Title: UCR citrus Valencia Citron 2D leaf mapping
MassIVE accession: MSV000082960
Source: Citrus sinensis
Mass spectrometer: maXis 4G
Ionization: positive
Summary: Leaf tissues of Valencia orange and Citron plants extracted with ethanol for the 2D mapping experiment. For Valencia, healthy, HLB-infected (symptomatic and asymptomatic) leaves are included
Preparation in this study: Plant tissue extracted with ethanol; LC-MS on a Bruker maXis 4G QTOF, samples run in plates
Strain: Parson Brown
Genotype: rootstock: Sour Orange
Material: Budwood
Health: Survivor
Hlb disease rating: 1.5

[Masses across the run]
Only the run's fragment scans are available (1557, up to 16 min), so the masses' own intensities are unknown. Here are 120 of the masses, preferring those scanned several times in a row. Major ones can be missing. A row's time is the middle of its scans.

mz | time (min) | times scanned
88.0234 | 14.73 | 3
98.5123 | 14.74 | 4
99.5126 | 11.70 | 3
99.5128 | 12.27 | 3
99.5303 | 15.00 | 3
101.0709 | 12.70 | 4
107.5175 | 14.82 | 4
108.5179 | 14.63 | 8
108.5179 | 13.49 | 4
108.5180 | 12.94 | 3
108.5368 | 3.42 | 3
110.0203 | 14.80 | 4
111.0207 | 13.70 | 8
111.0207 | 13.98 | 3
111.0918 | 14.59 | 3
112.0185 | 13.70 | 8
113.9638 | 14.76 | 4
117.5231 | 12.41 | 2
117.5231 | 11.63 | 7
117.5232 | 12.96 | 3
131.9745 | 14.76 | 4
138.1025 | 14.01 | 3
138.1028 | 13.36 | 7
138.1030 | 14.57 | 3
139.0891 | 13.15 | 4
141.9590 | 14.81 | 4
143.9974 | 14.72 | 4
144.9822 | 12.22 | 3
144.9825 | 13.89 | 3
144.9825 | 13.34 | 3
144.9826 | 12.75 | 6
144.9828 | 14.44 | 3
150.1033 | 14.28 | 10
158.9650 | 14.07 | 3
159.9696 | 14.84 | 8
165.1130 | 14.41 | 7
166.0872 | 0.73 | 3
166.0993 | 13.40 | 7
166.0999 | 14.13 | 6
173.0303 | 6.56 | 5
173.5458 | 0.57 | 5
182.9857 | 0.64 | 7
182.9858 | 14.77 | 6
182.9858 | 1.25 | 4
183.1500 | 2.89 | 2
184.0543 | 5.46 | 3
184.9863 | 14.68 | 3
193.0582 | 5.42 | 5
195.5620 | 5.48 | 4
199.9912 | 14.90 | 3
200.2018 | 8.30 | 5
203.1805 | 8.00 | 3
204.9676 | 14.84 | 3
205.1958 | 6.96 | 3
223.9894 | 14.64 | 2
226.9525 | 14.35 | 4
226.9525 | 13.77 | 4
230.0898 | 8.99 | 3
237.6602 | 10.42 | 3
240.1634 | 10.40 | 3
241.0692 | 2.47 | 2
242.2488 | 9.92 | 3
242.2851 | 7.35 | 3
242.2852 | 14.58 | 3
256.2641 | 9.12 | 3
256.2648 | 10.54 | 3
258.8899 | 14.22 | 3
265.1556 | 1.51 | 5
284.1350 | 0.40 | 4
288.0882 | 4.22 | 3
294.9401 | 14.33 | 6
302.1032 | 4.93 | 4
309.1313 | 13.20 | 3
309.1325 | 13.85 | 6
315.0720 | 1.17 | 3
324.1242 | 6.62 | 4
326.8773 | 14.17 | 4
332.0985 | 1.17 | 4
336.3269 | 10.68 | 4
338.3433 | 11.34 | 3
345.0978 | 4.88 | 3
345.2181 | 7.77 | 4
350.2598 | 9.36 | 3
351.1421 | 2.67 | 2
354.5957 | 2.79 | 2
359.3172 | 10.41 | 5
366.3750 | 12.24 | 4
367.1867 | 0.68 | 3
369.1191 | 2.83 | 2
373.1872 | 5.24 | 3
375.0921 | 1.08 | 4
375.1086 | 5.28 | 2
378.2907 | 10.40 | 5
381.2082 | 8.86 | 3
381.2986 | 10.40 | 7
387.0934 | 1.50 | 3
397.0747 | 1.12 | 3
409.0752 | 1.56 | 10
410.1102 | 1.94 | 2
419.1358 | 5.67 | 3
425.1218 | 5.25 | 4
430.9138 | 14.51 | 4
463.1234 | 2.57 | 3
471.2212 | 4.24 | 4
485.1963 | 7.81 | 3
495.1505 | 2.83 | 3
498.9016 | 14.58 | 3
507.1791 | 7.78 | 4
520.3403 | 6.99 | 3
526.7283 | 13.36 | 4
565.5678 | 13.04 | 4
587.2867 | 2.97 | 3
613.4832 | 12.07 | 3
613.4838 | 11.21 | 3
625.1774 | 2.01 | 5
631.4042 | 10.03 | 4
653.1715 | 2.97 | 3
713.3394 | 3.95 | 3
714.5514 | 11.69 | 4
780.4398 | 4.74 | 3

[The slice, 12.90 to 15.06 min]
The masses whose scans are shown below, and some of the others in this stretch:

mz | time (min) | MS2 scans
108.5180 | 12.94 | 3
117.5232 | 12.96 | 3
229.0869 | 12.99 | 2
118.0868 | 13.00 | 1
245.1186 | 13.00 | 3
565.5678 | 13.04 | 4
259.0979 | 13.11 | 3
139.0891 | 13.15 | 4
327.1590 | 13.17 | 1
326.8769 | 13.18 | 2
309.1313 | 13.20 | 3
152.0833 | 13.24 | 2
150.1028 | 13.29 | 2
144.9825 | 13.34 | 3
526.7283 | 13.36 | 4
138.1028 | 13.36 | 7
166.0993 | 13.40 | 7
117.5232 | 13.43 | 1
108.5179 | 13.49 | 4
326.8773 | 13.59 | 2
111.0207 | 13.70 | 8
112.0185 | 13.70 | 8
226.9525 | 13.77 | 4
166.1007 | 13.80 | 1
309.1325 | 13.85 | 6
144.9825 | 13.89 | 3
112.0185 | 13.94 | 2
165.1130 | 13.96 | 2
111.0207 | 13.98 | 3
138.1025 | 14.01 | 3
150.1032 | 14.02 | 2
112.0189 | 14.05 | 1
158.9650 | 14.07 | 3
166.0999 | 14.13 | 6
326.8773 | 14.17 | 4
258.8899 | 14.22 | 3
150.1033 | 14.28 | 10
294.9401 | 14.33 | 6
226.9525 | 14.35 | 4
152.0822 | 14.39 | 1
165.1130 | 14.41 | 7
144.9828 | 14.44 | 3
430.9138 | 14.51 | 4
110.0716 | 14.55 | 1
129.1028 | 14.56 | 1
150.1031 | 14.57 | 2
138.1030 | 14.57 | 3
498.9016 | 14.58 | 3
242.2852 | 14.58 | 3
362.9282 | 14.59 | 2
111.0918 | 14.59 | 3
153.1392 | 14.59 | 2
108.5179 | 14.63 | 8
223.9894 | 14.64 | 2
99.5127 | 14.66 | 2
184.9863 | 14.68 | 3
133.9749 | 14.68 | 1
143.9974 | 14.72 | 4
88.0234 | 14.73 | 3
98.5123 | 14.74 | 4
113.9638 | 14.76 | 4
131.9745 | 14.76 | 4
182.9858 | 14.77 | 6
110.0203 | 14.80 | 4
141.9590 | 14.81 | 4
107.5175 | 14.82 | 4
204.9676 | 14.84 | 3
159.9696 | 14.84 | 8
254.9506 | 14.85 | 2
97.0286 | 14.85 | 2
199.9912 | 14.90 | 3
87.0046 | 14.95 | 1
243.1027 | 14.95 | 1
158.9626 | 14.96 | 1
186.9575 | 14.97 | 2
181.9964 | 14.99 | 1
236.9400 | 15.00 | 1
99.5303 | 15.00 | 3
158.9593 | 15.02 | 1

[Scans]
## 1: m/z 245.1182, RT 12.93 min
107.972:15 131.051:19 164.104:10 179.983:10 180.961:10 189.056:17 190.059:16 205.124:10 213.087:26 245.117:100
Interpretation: Composition C15H17O3+; not identified further. This scan alone may not settle the call.

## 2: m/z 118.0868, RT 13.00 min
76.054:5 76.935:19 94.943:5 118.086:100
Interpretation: Tentative composition C5H12NO2+. This scan alone may not settle the call.

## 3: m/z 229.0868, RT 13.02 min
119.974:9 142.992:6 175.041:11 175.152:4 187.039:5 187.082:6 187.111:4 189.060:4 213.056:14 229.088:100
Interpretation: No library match. Formula: undetermined. Mass differences fit C3H6 to 187.039.

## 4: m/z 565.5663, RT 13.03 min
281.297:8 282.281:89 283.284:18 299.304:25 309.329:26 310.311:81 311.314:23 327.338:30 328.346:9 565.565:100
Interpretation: [M+H]+ of C36H72N2O2; probably N-[2-(hexadecanoylamino)ethyl]octadecanamide, CCCCCCCCCCCCCCCCCC(=O)NCCNC(=O)CCCCCCCCCCCCCCC or a near isomer. Confidence 0.72.
Fragment ions:
- 565.565 = C36H73N2O2+ (precursor)
- 327.338 = C20H43N2O+
- 310.311 = C20H40NO+
- 309.329 = C20H41N2+
- 299.304 = C18H39N2O+
- 282.281 = C18H36NO+
- 281.297 = C18H37N2+

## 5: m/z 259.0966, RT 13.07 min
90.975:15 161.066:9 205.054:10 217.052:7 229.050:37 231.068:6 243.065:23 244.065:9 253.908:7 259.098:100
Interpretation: Composition C15H15O4+; not identified further.

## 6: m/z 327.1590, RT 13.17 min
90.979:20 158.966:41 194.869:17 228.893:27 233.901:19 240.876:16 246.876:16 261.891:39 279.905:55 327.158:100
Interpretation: Tentative composition C20H23O4+. This scan alone may not settle the call. Much of the strong signal is not assigned to this ion.

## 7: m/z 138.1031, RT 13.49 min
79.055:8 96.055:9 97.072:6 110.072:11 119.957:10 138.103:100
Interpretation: C7H12N3+; most likely C7H11N3 as [M+H]+. No structure assigned. Confidence 0.95.
Fragment ions:
- 138.103 = C7H12N3+ (precursor)
- 110.072 = C5H8N3+ (loss of C2H4)
- 96.055 = C4H6N3+ (loss of C3H6)
- 79.055 = C6H7+ (loss of CH5N3)
Possible structures for C7H11N3 [M+H]+ (probability):
- Isaxonine, CC(C)Nc1ncccn1: 0.38
- 5-methyl-4,5,6,7-tetrahydro-2H-benzotriazole, CC1CCc2n[nH]nc2C1: 0.04
- 3-(cyclopropylmethyl)-1-methyl-1,2,4-triazole, Cn1cnc(CC2CC2)n1: 0.04
- none of these: 0.54

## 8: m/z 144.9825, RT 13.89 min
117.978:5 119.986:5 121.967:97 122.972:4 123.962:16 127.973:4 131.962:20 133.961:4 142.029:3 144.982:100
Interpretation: Likely inorganic or metal-containing ion. Confidence 0.80.

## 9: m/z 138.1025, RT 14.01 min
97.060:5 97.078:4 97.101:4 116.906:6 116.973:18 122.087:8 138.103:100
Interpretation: Composition C7H12N3+; not identified further. This scan alone may not settle the call.

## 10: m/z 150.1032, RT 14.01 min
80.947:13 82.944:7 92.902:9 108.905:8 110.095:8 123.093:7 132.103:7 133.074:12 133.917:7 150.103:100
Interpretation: Tentative composition C8H12N3+. This scan alone may not settle the call.

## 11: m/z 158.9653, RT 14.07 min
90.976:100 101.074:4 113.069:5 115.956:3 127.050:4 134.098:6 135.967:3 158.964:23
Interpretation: Likely salt cluster ion. This scan alone may not settle the call. Confidence 0.92.

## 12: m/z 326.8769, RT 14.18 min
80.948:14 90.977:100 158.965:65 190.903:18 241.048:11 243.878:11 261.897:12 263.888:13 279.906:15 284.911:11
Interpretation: Likely inorganic or metal-containing ion. This scan alone may not settle the call. Confidence 0.75.

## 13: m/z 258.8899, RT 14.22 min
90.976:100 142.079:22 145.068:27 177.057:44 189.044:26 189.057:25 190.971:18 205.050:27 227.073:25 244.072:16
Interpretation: Probably not a sample metabolite as such: salt cluster ion, CH5O4Cl2Na3K+. This scan alone may not settle the call. Confidence 0.94.

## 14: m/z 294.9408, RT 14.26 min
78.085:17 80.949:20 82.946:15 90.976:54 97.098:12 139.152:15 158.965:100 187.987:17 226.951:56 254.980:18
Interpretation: Likely salt cluster ion. Confidence 0.80.

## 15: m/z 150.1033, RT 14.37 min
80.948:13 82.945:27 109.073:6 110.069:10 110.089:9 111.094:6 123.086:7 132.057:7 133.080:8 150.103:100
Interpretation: Tentative composition C8H12N3+. This scan alone may not settle the call.

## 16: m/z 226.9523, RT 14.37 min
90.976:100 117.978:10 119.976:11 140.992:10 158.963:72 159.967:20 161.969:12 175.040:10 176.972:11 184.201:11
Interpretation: Likely salt cluster ion. This scan alone may not settle the call. Confidence 0.95.

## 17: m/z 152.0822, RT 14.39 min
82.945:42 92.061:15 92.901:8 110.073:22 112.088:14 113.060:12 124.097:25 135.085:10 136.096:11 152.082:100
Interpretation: Tentative composition C7H10N3O+. This scan alone may not settle the call.

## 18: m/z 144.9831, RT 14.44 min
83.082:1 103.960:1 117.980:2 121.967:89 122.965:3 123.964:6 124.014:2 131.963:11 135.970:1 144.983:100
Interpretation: Likely inorganic or metal-containing ion. Confidence 0.80.

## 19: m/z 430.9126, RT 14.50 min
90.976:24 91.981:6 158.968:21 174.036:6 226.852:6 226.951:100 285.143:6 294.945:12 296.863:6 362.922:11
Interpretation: Likely salt cluster ion. Confidence 0.80.

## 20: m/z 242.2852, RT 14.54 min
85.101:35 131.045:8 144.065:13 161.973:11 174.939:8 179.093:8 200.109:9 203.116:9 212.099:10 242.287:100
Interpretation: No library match. Formula: undetermined. Small ions: 85.101 C6H13+.

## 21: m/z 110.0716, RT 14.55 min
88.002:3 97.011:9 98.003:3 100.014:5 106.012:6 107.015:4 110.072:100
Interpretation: Composition C5H8N3+; not identified further. This scan alone may not settle the call.

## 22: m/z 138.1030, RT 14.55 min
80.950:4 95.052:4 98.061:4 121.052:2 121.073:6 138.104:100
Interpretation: Tentative composition C7H12N3+.

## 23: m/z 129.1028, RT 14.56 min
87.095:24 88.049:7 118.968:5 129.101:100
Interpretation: Composition C6H13N2O+; not identified further. This scan alone may not settle the call.

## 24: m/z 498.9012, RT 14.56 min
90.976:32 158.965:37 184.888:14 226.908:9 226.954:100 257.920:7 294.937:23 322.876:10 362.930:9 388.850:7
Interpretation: Likely salt cluster ion. This scan alone may not settle the call. Confidence 0.78.

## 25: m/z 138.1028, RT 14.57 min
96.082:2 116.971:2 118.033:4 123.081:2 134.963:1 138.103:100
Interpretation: Tentative composition C7H12N3+.

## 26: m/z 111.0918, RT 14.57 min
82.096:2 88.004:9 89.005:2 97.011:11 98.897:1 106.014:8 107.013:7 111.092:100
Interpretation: Tentative composition C6H11N2+.

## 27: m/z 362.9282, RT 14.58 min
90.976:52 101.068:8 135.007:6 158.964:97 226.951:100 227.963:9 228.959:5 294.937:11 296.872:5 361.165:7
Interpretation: Likely salt cluster ion. Confidence 0.80.

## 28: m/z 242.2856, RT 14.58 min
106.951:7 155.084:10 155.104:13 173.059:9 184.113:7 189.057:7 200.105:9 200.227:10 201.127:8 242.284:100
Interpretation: Tentative composition C16H36N+. This scan alone may not settle the call.

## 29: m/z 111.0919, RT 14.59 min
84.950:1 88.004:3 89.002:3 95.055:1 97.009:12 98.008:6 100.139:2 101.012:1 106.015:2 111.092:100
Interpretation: Tentative composition C6H11N2+. This scan alone may not settle the call.

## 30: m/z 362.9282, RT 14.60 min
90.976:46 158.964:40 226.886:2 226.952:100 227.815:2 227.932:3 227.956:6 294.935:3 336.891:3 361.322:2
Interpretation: Likely salt cluster ion. Confidence 0.80.

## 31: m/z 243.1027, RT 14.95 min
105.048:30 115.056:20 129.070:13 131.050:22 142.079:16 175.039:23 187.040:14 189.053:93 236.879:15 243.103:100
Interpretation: Composition C15H15O3+; not identified further. Confidence 0.97.
Fragment ions:
- 243.103 = C15H15O3+ (precursor)
- 189.053 = C11H9O3+ (loss of C4H6)
- 187.040 = C11H7O3+ (loss of C4H8)
- 175.039 = C10H7O3+ (loss of C5H8)
- 131.050 = C9H7O+ (loss of C6H8O2)
- 129.070 = C10H9+ (loss of C5H6O3)
Possible structures (probability):
- Auraptenol, C=C(C)C(O)Cc1c(OC)ccc2ccc(=O)oc12 as [M+H-H2O]+: 0.13
- C=C(C)C1Cc2c(ccc3oc(=O)cc(C)c23)O1 as [M+H]+: 0.12
- Meranzin, COc1ccc2ccc(=O)oc2c1CC(O)C(C)(C)O as [M+H-2H2O]+: 0.05
- none of these: 0.70

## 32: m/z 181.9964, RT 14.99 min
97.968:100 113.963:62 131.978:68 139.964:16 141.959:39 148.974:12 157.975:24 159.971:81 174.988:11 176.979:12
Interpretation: Likely inorganic or metal-containing ion. Confidence 0.80.

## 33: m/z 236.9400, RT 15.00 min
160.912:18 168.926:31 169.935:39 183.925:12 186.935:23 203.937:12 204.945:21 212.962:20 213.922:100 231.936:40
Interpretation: Likely inorganic or metal-containing ion. Confidence 0.80.

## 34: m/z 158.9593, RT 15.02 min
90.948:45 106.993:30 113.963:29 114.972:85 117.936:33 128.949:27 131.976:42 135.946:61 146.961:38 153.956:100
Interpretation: Likely inorganic or metal-containing ion. Confidence 0.80.

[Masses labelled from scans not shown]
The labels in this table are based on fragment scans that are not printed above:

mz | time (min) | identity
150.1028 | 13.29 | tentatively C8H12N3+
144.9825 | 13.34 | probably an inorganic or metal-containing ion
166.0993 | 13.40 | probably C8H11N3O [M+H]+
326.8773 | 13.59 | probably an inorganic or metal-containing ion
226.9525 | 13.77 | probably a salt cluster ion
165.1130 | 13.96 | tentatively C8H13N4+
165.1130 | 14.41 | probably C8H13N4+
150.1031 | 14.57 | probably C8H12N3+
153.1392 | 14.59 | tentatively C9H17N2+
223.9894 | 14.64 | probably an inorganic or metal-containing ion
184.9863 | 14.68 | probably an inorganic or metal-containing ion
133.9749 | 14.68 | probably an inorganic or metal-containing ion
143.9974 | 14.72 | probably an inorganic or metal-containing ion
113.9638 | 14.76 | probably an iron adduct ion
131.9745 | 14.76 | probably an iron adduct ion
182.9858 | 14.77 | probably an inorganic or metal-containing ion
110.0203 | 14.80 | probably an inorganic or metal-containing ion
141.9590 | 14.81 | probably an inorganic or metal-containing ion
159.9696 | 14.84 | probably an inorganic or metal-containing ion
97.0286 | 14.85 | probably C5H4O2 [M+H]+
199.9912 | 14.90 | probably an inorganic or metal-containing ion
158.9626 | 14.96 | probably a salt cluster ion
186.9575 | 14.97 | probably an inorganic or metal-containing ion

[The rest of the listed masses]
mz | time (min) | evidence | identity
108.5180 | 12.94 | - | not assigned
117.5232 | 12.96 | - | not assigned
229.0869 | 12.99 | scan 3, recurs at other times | not assigned (perhaps background, or a peak's tail)
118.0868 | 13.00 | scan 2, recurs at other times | tentatively C5H12NO2+ (perhaps background, or a peak's tail)
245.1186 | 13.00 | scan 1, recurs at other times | probably C15H17O3+ (perhaps background, or a peak's tail)
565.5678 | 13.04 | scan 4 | likely N-[2-(hexadecanoylamino)ethyl]octadecanamide or an isomer, C36H72N2O2 [M+H]+, usually a lab contaminant
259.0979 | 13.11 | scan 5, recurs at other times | probably C15H15O4+ (perhaps background, or a peak's tail)
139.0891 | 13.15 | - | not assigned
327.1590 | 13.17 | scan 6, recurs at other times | tentatively C20H23O4+ (the spectrum may be mixed) (perhaps background, or a peak's tail)
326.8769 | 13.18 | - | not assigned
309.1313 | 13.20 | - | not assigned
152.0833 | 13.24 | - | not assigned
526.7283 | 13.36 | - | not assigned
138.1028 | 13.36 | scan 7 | probably C7H11N3 [M+H]+
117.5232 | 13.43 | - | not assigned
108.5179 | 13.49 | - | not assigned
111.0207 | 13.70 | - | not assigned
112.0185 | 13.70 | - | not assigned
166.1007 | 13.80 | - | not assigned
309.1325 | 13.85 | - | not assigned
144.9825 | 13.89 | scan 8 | probably an inorganic or metal-containing ion
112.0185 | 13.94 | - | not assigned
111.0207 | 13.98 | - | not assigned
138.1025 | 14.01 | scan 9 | probably C7H12N3+
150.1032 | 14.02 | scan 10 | tentatively C8H12N3+
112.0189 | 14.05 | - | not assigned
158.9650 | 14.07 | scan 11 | probably a salt cluster ion
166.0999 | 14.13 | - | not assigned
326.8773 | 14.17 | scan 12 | probably an inorganic or metal-containing ion
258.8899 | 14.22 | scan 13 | probably a salt cluster ion
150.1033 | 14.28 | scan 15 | tentatively C8H12N3+
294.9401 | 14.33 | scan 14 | probably a salt cluster ion
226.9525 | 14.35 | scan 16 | probably a salt cluster ion
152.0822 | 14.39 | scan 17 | tentatively C7H10N3O+
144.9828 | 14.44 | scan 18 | probably an inorganic or metal-containing ion
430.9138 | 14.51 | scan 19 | probably a salt cluster ion
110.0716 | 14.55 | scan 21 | probably C5H8N3+
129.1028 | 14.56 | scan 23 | probably C6H13N2O+
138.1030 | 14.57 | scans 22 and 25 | tentatively C7H12N3+
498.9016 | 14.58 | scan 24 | probably a salt cluster ion
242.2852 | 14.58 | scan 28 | tentatively C16H36N+
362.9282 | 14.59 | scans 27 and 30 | probably a salt cluster ion
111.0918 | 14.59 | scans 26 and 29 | tentatively C6H11N2+
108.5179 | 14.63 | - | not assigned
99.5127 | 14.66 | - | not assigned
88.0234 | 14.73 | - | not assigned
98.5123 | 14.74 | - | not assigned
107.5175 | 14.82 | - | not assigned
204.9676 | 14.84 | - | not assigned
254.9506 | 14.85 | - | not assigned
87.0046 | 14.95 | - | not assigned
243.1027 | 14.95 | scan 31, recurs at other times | C15H15O3+ (perhaps background, or a peak's tail)
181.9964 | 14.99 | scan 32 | probably an inorganic or metal-containing ion
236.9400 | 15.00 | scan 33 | probably an inorganic or metal-containing ion
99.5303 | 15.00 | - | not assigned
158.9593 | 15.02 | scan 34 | probably an inorganic or metal-containing ion